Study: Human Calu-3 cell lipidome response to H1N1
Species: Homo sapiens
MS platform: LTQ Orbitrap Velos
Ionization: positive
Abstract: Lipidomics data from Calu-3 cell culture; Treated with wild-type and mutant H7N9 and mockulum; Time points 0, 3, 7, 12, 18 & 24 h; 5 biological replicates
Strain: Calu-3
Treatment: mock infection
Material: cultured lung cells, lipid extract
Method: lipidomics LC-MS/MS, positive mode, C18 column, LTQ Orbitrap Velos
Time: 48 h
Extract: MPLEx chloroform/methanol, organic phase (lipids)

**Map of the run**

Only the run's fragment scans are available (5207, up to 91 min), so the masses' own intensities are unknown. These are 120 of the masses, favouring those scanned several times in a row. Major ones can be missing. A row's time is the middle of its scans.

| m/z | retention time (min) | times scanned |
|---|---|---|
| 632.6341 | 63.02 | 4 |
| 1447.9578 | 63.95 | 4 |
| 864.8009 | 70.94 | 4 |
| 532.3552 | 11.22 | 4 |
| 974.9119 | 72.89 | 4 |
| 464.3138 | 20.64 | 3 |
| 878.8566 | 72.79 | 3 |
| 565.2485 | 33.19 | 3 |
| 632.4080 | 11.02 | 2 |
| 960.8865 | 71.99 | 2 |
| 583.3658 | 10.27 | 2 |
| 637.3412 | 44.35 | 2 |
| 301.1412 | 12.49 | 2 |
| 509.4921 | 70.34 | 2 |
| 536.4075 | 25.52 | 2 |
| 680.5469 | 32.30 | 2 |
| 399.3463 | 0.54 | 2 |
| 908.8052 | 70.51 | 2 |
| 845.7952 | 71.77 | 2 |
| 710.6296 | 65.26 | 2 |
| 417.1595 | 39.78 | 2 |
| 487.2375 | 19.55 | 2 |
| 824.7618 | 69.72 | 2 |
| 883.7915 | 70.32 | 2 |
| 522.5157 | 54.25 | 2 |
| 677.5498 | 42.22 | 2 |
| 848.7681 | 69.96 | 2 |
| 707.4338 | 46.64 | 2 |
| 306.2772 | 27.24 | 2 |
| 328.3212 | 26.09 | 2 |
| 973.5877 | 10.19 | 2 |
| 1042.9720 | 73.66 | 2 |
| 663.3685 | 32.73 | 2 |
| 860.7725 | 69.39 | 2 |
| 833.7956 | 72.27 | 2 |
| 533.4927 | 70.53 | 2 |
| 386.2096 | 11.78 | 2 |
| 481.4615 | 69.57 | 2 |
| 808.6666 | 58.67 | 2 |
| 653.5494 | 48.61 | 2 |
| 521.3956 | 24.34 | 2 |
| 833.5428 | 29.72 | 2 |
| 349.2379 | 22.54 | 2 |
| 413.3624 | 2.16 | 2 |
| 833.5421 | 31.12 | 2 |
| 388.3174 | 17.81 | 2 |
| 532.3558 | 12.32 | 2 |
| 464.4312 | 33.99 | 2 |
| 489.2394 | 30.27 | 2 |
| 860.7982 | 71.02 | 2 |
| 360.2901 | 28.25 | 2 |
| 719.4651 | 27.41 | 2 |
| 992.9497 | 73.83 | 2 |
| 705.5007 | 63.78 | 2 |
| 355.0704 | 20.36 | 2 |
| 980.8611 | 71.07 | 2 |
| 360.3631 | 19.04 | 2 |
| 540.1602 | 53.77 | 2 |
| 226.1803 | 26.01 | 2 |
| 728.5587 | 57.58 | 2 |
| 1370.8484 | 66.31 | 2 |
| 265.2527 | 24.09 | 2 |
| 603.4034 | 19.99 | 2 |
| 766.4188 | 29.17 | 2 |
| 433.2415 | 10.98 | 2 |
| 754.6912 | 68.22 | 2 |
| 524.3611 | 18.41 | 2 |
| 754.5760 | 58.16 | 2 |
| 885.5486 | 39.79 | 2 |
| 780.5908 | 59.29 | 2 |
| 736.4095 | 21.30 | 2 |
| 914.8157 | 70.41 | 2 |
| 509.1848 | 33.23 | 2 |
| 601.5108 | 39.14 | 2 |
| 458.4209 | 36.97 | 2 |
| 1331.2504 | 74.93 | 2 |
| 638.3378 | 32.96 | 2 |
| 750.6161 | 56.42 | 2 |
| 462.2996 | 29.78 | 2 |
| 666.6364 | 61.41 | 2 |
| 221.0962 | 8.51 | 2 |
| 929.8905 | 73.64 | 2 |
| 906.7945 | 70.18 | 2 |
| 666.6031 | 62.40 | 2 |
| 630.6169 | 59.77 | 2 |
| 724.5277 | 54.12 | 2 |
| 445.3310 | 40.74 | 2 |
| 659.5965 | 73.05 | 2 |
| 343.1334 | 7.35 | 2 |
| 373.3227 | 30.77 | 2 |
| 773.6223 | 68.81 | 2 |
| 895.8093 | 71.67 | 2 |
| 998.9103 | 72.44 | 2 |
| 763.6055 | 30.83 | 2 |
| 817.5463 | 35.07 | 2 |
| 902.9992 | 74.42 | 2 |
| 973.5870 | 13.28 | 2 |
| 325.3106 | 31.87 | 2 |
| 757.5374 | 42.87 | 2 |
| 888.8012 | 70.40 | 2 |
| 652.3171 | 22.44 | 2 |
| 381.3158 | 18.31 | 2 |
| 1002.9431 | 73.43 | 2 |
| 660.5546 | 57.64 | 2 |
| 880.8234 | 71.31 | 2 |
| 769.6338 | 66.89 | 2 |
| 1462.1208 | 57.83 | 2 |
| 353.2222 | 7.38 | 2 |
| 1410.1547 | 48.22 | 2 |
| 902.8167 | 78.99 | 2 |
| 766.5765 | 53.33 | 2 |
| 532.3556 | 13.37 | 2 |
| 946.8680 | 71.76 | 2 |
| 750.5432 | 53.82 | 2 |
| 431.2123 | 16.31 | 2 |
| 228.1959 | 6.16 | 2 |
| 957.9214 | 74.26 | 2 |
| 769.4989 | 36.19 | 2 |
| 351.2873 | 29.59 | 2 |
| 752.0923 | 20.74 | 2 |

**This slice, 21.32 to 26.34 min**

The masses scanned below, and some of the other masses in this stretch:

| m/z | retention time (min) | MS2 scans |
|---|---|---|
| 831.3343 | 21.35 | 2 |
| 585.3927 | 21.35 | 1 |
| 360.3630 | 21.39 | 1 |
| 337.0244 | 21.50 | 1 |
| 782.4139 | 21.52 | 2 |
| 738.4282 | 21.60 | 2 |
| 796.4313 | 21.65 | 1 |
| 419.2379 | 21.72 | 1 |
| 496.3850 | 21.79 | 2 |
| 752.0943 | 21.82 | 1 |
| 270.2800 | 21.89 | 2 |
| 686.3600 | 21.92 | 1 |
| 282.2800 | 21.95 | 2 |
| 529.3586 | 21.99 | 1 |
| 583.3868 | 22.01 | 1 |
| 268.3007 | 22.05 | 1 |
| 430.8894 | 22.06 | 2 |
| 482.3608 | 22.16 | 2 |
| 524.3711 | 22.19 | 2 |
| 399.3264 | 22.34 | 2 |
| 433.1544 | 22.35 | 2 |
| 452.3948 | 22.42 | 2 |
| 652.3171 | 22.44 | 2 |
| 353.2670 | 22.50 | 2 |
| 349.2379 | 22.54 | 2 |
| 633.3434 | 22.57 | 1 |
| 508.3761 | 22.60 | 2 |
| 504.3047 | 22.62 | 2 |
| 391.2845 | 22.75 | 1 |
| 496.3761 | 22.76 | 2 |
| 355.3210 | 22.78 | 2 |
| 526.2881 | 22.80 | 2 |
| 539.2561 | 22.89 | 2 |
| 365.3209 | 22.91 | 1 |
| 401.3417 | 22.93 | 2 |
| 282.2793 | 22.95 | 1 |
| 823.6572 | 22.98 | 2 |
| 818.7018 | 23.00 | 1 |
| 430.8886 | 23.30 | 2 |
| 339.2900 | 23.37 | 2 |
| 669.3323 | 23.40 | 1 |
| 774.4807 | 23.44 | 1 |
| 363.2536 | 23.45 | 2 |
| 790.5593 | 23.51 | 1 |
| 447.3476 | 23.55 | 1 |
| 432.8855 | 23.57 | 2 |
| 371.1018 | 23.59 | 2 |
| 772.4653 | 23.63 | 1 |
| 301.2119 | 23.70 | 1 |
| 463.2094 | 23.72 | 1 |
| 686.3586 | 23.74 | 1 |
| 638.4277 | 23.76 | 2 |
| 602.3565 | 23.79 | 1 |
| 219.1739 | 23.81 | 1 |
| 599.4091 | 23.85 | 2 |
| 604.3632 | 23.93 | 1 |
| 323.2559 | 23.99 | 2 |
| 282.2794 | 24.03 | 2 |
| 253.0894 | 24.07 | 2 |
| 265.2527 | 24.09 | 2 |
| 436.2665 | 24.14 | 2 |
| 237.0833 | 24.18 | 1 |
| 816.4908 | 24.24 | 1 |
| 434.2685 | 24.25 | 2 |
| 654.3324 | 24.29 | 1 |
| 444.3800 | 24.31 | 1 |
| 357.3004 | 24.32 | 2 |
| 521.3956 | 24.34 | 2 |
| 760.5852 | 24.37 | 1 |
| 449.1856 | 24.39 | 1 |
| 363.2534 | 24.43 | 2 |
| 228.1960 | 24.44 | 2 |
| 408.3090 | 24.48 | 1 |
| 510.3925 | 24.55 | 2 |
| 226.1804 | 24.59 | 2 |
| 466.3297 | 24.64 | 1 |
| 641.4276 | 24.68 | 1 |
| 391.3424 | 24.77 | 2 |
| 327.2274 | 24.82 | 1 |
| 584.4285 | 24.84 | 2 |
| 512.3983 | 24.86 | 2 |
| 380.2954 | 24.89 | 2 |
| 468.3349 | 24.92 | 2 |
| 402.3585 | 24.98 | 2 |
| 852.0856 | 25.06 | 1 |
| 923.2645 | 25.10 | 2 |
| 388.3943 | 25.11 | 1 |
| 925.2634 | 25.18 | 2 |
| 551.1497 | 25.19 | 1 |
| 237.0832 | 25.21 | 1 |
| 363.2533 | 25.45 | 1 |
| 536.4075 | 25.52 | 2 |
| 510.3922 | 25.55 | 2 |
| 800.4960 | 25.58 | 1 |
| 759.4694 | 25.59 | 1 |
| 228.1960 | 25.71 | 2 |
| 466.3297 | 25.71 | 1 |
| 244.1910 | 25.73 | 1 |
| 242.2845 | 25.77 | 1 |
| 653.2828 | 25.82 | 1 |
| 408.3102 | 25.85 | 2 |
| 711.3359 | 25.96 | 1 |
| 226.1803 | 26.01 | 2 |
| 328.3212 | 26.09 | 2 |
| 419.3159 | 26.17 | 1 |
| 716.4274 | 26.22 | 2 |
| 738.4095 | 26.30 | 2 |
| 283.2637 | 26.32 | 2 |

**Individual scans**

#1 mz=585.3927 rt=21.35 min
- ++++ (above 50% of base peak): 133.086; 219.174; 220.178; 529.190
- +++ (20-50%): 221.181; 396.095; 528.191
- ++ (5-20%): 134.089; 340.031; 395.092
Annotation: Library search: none. No formula scored well. Fragments with one fitting formula: 133.086 C6H13O3+. Commonly read as 133.086 (polyethylene glycol unit), though other structures fit.

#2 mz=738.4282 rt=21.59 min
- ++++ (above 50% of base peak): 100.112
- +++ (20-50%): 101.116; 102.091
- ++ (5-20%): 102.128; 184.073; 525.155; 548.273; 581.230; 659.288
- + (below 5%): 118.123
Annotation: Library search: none. Candidate ion formulas, none certain: C35H64NO15+ 0.46. Fragments with one fitting formula: 102.128 C6H16N+, 102.091 C5H12NO+, 100.112 C6H14N+.

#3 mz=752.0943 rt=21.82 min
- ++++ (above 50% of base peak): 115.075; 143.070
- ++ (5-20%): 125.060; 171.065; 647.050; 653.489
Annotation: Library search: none. No formula scored well. Fragments with one fitting formula: 143.070 C7H11O3+, 125.060 C7H9O2+, 115.075 C6H11O2+.

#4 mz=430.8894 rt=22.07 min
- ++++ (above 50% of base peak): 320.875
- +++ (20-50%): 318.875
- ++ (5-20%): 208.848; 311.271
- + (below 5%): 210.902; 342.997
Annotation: Likely inorganic or metal-containing ion. A better scan would help confirm this. Estimated probability 0.72.

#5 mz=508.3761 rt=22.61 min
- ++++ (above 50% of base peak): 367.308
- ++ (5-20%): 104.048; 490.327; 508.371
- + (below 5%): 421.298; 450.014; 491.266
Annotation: Ion formula probably C26H55NO6P+. Estimated probability 0.55.

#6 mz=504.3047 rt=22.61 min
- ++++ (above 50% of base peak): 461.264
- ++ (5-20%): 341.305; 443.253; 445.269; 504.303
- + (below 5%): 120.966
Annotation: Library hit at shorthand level: LPE 18:0 | C23H48NO7P | [M+Na]+. Branching and the place of the chain on the backbone are not determined. Class: lysophosphatidylethanolamine.
Peak formulas, by exact mass:
  341.305 = C21H41O3+
  443.253 = C21H41NaO6P+
  445.269 = C21H43NaO6P+
  461.264 = C21H43NaO7P+
  504.303 = C23H48NNaO7P+ (precursor)

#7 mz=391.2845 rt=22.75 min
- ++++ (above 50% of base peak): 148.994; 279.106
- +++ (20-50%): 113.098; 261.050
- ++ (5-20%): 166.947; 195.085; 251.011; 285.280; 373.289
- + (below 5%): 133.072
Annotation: Ion formula probably C24H39O4+. A better scan would help confirm this. Some main peaks are unassigned, so the spectrum may be mixed.

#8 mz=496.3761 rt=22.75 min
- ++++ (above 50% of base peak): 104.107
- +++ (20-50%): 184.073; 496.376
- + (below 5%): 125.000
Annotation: Composition C25H55NO6P+; not identified further. Estimated probability 0.99. Class: Glycerophospholipids.
Peak formulas, by exact mass:
  104.107 = C5H14NO+
  184.073 = C5H15NO4P+
  496.376 = C25H55NO6P+ (precursor)

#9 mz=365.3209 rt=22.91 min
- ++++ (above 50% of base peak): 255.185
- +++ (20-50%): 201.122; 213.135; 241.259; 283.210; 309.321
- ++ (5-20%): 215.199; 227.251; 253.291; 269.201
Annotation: Ion formula probably C27H41+. May be an in-source fragment. Some main peaks are unassigned, so the spectrum may be mixed.

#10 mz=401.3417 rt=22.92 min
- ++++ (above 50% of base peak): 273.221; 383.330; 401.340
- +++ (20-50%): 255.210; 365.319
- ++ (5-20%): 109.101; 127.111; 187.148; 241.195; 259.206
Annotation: Composition C27H45O2+; not identified further. Estimated probability 1.00. Class: Steroids and steroid derivatives.
Peak formulas, by exact mass:
  109.101 = C8H13+
  127.111 = C8H15O+
  187.148 = C14H19+
  241.195 = C18H25+
  255.210 = C19H27+
  259.206 = C18H27O+
  273.221 = C19H29O+
  365.319 = C27H41+
  383.330 = C27H43O+
  401.340 = C27H45O2+ (precursor)

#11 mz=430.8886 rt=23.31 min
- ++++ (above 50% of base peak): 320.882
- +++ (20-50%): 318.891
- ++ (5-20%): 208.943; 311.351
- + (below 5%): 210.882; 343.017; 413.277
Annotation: Likely inorganic or metal-containing ion. A better scan would help confirm this. Estimated probability 0.78.

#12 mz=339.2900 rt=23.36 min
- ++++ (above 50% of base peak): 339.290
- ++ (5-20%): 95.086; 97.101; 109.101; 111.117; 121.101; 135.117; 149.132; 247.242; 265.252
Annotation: [M+H-H2O]+ of MG 18:1, C21H40O4; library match, given at the level the spectrum supports. The chain is known only by its carbons and double bonds. Class: monoacylglycerol.
Peak formulas, by exact mass:
  95.086 = C7H11+
  97.101 = C7H13+
  109.101 = C8H13+
  111.117 = C8H15+
  121.101 = C9H13+
  135.117 = C10H15+
  149.132 = C11H17+
  247.242 = C18H31+
  265.252 = C18H33O+
  339.290 = C21H39O3+ (precursor)

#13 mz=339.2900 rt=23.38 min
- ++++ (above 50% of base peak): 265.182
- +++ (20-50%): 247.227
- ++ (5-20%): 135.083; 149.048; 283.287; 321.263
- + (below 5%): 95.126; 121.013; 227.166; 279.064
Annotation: Composition C21H39O3+; not identified further. A better scan would help confirm this. Some main peaks are unassigned, so the spectrum may be mixed.

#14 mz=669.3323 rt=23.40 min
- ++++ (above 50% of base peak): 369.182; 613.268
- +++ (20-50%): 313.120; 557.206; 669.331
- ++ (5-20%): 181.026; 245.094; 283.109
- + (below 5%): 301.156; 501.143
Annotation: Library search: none. Candidate ion formulas, none certain: C41H46N2NaO5+ 0.14. Mass differences fit C4H8 to 613.268.

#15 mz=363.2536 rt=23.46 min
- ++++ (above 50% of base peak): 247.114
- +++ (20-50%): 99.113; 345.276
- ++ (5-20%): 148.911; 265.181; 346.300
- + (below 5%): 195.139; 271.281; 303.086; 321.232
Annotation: Composition C22H35O4+; not identified further. A better scan would help confirm this. Some main peaks are unassigned, so the spectrum may be mixed.

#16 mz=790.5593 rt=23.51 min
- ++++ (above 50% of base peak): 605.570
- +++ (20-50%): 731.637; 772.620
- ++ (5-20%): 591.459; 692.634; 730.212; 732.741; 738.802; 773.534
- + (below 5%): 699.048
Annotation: Composition C42H81NO10P+; not identified further. A better scan would help confirm this.

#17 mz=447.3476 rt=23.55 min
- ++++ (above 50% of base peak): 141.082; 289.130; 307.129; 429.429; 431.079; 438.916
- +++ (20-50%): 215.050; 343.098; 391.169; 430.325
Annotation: Composition C28H47O4+; not identified further. A better scan would help confirm this. Some main peaks are unassigned, so the spectrum may be mixed.

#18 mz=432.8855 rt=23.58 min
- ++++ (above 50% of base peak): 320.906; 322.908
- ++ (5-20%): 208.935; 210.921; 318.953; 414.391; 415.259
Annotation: Likely inorganic or metal-containing ion. Estimated probability 0.80.

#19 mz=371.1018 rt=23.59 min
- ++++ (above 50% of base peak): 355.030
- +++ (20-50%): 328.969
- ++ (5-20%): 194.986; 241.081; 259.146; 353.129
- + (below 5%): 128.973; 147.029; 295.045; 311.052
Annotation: Likely siloxane background ion. A better scan would help confirm this. Estimated probability 0.93.

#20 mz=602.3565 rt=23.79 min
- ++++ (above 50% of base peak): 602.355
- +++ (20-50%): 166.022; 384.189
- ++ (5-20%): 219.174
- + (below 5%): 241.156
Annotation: Likely Cn1c(=O)n(Cc2cc(C(C)(C)C)c(O)c(C(C)(C)C)c2)c(=O)n(Cc2cc(C(C)(C)C)c(O)c(C(C)(C)C)c2)c1=O (C34H49N3O5, [M+Na]+). Estimated probability 0.77. Class: Benzene and substituted derivatives.
Peak formulas, by exact mass:
  166.022 = C4H5N3NaO3+
  219.174 = C15H23O+
  241.156 = C15H22NaO+
  384.189 = C19H27N3NaO4+
  602.355 = C34H49N3NaO5+ (precursor)
Ranked candidates for C34H49N3O5 [M+Na]+:
  Cn1c(=O)n(Cc2cc(C(C)(C)C)c(O)c(C(C)(C)C)c2)c(=O)n(Cc2cc(C(C)(C)C)c(O)c(C(C)(C)C)c2)c1=O (0.77)
  something else (0.23)

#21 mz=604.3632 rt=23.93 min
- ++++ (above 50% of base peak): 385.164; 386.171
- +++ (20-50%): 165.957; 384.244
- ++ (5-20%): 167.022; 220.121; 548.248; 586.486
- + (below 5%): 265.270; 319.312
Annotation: [M+Na]+ of C34H49N3O5; best candidate, uncertain: Cn1c(=O)n(Cc2cc(C(C)(C)C)c(O)c(C(C)(C)C)c2)c(=O)n(Cc2cc(C(C)(C)C)c(O)c(C(C)(C)C)c2)c1=O. What was isolated is the M+2 isotope of that ion. Estimated probability 0.63.

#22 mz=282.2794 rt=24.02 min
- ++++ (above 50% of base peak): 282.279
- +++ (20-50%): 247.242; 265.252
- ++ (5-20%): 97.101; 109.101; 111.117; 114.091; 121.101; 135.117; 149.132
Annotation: C18H35NO, seen as [M+H]+: FA 18:1 amide. The chain is known only by its carbons and double bonds. Compound class: fatty acid amide.
Peak formulas, by exact mass:
  97.101 = C7H13+
  109.101 = C8H13+
  111.117 = C8H15+
  114.091 = C6H12NO+
  121.101 = C9H13+
  135.117 = C10H15+
  149.132 = C11H17+
  247.242 = C18H31+
  265.252 = C18H33O+
  282.279 = C18H36NO+ (precursor)

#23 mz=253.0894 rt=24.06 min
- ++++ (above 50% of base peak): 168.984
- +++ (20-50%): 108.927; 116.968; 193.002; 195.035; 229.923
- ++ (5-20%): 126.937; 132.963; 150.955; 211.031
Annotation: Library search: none. No formula scored well.

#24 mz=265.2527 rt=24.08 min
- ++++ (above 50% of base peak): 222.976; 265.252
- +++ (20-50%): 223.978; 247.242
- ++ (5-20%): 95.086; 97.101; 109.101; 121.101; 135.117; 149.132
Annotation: Appears at about the same time as scan 22, and together they fit one molecule, C18H35NO, as [M+H]+ there and [M+H-NH3]+ here. That would make the ion C18H33O+.
Peak formulas, by exact mass:
  95.086 = C7H11+
  97.101 = C7H13+
  109.101 = C8H13+
  121.101 = C9H13+
  135.117 = C10H15+
  149.132 = C11H17+
  247.242 = C18H31+
  265.252 = C18H33O+ (precursor)

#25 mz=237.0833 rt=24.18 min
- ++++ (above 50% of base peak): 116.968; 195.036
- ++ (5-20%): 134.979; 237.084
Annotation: Likely inorganic or metal-containing ion. Estimated probability 0.93.

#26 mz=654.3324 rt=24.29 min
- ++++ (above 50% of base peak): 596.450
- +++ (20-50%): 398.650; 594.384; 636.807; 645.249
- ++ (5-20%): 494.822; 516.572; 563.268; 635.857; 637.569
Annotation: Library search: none. No formula scored well. Mass differences fit C3H9NO2 to 563.268.

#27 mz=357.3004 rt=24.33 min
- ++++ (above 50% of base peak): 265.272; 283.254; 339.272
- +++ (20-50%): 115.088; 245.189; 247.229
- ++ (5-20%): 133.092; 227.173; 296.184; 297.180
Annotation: Composition C21H41O4+; not identified further. A better scan would help confirm this. Some main peaks are unassigned, so the spectrum may be mixed.

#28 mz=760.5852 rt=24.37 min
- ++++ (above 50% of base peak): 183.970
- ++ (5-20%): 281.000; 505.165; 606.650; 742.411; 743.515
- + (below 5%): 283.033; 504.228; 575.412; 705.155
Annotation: Ion formula probably C42H83NO8P+. A better scan would help confirm this. Some main peaks are unassigned, so the spectrum may be mixed.

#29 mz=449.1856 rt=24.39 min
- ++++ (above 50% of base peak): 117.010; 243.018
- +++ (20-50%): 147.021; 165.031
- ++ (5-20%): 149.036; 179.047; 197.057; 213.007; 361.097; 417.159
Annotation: Ion formula probably C20H35O7P2+. Estimated probability 0.58.
Peak formulas, by exact mass:
  147.021 = C5H8O3P+
  149.036 = C5H10O3P+
  165.031 = C5H10O4P+
  179.047 = C6H12O4P+
  213.007 = C5H11O5P2+
  243.018 = C6H13O6P2+
  361.097 = C15H23O6P2+
  417.159 = C19H31O6P2+

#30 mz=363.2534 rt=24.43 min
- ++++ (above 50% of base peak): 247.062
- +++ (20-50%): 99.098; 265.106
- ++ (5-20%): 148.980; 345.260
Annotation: Composition C22H35O4+; not identified further. A better scan would help confirm this. Some main peaks are unassigned, so the spectrum may be mixed.

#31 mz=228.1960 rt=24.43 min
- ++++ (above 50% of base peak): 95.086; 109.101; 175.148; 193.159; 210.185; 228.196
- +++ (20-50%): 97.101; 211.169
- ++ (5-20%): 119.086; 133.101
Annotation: Composition C13H26NO2+; not identified further. Estimated probability 1.00. Class: Fatty Acyls.
Peak formulas, by exact mass:
  95.086 = C7H11+
  97.101 = C7H13+
  109.101 = C8H13+
  119.086 = C9H11+
  133.101 = C10H13+
  175.148 = C13H19+
  193.159 = C13H21O+
  210.185 = C13H24NO+
  211.169 = C13H23O2+
  228.196 = C13H26NO2+ (precursor)

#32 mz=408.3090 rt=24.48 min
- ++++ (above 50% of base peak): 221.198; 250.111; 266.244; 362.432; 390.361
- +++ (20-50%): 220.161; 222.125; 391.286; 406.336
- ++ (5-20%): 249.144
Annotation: Ion formula probably C22H43NNaO4+. A better scan would help confirm this. Some main peaks are unassigned, so the spectrum may be mixed.

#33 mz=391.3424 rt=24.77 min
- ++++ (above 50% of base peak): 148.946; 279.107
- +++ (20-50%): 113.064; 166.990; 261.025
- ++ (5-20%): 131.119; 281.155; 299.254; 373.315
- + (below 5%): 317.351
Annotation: Composition C22H47O5+; not identified further. A better scan would help confirm this. Some main peaks are unassigned, so the spectrum may be mixed.

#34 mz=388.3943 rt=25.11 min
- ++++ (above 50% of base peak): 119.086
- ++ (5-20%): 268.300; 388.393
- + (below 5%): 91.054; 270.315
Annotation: Likely formula C27H50N ([M]+, ion C27H50N+). Estimated probability 0.83. Class: Benzene and substituted derivatives.
Peak formulas, by exact mass:
  119.086 = C9H11+
  268.300 = C18H38N+
  388.393 = C27H50N+ (precursor)
Ranked candidates for C27H50N [M]+:
  (4-ethylphenyl)methyl-hexadecyl-dimethylazanium, CCCCCCCCCCCCCCCC[N+](C)(C)Cc1ccc(CC)cc1 (0.46)
  something else (0.54)

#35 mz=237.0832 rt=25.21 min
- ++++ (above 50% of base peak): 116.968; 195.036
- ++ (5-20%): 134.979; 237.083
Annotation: Likely inorganic or metal-containing ion. Estimated probability 0.93.

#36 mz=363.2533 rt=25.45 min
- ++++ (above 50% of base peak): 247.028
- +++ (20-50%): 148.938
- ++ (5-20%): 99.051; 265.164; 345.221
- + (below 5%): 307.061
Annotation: Ion formula probably C22H35O4+. A better scan would help confirm this. Some main peaks are unassigned, so the spectrum may be mixed.

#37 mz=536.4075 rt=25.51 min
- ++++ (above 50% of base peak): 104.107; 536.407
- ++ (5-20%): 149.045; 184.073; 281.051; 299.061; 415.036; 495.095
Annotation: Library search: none. Candidate ion formulas, none certain: C28H59NO6P+ 0.73. If right, neutral C28H58NO6P, [M+H]+. If C28H59NO6P+: fragment formulas: 184.073 C5H15NO4P+, 104.107 C5H14NO+.

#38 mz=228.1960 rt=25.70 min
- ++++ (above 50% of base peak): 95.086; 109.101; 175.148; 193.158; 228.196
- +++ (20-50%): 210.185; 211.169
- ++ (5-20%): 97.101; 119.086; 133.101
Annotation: Composition C13H26NO2+; not identified further. Estimated probability 1.00. Class: Fatty Acyls.
Peak formulas, by exact mass:
  95.086 = C7H11+
  97.101 = C7H13+
  109.101 = C8H13+
  119.086 = C9H11+
  133.101 = C10H13+
  175.148 = C13H19+
  193.158 = C13H21O+
  210.185 = C13H24NO+
  211.169 = C13H23O2+
  228.196 = C13H26NO2+ (precursor)

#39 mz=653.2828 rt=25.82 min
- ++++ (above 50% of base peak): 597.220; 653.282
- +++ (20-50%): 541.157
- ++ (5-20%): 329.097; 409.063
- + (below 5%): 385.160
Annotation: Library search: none. Candidate ion formulas, none certain: C29H49O14S+ 0.24. Mass differences fit C4H8 to 597.220.

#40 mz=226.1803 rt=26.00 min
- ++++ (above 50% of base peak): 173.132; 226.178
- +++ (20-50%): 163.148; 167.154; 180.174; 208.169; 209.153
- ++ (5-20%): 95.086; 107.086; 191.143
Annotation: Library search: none. No formula scored well. Mass differences fit NH3 to 209.153, H2O to 208.169, H2O + NH3 to 191.143, CH2O2 to 180.174. Fragments with one fitting formula: 167.154 C10H19N2+, 163.148 C12H19+, 107.086 C8H11+, 95.086 C7H11+.

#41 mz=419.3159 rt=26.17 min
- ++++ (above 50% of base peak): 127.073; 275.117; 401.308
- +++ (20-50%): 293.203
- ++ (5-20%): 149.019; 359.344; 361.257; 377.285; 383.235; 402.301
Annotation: Ion formula probably C26H43O4+. Some main peaks are unassigned, so the spectrum may be mixed.

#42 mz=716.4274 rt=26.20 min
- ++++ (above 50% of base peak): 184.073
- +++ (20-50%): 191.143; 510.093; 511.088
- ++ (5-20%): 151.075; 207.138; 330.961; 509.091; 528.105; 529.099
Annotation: PC 32:9, C40H62NO8P, [M+H]+; phosphatidylcholine by its class-specific fragments.
Peak formulas, by exact mass:
  151.075 = C9H11O2+
  184.073 = C5H15NO4P+
  191.143 = C13H19O+
  207.138 = C13H19O2+

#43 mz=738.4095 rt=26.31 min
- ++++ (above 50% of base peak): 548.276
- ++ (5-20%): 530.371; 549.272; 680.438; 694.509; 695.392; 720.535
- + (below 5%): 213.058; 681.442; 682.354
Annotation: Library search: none. Candidate ion formulas, none certain: C35H64NO13S+ 0.36.

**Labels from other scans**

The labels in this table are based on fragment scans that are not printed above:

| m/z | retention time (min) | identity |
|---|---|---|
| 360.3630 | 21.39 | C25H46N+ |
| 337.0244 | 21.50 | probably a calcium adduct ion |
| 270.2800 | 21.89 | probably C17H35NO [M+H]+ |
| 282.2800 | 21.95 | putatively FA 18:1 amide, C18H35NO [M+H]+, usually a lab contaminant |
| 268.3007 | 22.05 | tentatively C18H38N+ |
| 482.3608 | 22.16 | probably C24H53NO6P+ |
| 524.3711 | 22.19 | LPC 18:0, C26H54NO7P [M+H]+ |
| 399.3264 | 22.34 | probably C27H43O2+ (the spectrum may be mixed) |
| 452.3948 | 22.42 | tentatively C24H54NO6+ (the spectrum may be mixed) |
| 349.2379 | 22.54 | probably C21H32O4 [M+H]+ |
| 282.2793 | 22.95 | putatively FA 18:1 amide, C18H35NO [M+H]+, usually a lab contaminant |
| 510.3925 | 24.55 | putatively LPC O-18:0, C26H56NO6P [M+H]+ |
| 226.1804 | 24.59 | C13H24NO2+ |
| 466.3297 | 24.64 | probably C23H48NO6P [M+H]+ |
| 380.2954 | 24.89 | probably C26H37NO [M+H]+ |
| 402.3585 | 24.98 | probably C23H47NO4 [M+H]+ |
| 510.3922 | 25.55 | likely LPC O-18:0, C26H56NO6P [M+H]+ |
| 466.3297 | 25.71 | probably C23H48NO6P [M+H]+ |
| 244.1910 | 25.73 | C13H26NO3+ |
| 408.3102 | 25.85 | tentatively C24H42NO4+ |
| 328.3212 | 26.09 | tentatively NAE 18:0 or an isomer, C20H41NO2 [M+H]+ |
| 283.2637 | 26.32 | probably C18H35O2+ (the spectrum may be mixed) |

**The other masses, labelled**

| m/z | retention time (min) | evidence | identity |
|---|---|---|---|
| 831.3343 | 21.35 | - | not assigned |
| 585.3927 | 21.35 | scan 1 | not assigned |
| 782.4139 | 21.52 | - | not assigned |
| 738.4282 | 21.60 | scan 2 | not assigned |
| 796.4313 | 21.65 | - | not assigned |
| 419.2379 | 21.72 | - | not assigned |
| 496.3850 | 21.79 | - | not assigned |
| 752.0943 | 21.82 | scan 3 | not assigned |
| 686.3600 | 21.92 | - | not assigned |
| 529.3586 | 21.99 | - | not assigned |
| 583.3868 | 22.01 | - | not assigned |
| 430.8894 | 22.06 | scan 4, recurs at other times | probably an inorganic or metal-containing ion (perhaps background, or a peak's tail) |
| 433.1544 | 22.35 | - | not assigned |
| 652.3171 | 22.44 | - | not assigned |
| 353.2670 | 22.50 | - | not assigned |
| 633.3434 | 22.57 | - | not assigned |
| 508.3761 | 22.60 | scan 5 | tentatively C26H55NO6P+ |
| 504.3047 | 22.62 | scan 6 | putatively LPE 18:0, C23H48NO7P [M+Na]+ |
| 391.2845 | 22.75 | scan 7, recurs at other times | tentatively C24H39O4+ (the spectrum may be mixed) (perhaps background, or a peak's tail) |
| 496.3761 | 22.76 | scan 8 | C25H55NO6P+ |
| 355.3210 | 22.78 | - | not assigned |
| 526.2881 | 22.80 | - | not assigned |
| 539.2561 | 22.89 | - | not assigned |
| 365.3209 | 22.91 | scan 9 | tentatively C27H41+ (the spectrum may be mixed) |
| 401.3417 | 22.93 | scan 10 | C27H45O2+ |
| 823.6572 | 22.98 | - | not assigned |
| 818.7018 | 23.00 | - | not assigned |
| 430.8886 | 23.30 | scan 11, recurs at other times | probably an inorganic or metal-containing ion (perhaps background, or a peak's tail) |
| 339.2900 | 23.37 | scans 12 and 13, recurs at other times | putatively MG 18:1, C21H40O4 [M+H-H2O]+ (perhaps background, or a peak's tail) |
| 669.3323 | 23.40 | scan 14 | not assigned |
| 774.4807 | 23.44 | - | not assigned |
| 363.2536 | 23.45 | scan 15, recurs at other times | probably C22H35O4+ (the spectrum may be mixed) (perhaps background, or a peak's tail) |
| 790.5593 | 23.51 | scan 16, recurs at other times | probably C42H81NO10P+ (perhaps background, or a peak's tail) |
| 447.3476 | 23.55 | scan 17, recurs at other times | probably C28H47O4+ (the spectrum may be mixed) (perhaps background, or a peak's tail) |
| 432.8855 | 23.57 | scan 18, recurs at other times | probably an inorganic or metal-containing ion (perhaps background, or a peak's tail) |
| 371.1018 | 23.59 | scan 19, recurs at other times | probably a siloxane background ion (perhaps background, or a peak's tail) |
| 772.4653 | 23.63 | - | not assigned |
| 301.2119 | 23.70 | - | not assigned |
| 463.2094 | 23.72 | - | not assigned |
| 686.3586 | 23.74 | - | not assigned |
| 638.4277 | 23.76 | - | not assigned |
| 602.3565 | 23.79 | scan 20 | likely Cn1c(=O)n(Cc2cc(C(C)(C)C)c(O)c(C(C)(C)C)c2)c(=O)n(Cc2cc(C(C)(C)C)c(O)c(C(C)(C)C)c2)c1=O, C34H49N3O5 [M+Na]+, usually a lab contaminant |
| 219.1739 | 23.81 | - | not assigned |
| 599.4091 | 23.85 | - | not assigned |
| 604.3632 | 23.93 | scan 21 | perhaps an isotope peak of C34H49N3NaO5+ |
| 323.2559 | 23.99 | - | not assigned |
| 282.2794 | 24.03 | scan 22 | putatively FA 18:1 amide, C18H35NO [M+H]+, usually a lab contaminant |
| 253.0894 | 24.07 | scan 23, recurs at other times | not assigned (perhaps background, or a peak's tail) |
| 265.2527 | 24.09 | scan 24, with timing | probably [M+H-NH3]+ of the molecule that gives 282.2794 (putatively FA 18:1 amide), usually a lab contaminant |
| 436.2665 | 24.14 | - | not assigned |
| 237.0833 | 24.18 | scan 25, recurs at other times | probably an inorganic or metal-containing ion (perhaps background, or a peak's tail) |
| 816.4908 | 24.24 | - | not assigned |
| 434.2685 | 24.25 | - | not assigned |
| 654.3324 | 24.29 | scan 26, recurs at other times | not assigned (perhaps background, or a peak's tail) |
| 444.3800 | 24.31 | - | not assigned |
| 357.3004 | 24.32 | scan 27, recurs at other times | probably C21H41O4+ (the spectrum may be mixed) (perhaps background, or a peak's tail) |
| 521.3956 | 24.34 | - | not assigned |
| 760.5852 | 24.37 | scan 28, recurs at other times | tentatively C42H83NO8P+ (the spectrum may be mixed) (perhaps background, or a peak's tail) |
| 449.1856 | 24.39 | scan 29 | tentatively C20H35O7P2+ |
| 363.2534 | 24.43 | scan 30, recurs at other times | probably C22H35O4+ (the spectrum may be mixed) (perhaps background, or a peak's tail) |
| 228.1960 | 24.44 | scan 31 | C13H26NO2+ |
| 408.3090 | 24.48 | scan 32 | tentatively C22H43NNaO4+ (the spectrum may be mixed) |
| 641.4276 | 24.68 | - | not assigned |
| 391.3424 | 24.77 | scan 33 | probably C22H47O5+ (the spectrum may be mixed) |
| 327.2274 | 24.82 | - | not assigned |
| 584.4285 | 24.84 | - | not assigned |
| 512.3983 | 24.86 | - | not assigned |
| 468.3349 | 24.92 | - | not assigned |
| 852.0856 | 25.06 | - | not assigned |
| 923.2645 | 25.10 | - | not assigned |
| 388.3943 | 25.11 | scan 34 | probably C27H50N [M]+ |
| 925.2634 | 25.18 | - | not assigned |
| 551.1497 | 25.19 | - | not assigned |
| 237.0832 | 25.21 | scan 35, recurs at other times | probably an inorganic or metal-containing ion (perhaps background, or a peak's tail) |
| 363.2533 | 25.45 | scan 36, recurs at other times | tentatively C22H35O4+ (the spectrum may be mixed) (perhaps background, or a peak's tail) |
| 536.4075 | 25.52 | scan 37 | not assigned |
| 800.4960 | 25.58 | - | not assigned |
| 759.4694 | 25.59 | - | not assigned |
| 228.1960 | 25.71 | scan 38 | C13H26NO2+ |
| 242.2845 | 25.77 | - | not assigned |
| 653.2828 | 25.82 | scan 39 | not assigned |
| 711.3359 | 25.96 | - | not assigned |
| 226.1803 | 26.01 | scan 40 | not assigned |
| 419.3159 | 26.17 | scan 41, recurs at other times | tentatively C26H43O4+ (the spectrum may be mixed) (perhaps background, or a peak's tail) |
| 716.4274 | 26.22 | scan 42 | PC 32:9, C40H62NO8P [M+H]+ |
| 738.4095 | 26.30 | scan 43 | not assigned |

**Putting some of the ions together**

- At 24.03 min, 2 masses probably come from one molecule, putatively FA 18:1 amide (C18H35NO), usually a lab contaminant: 282.2794 [M+H]+ and 265.2527 [M+H-NH3]+.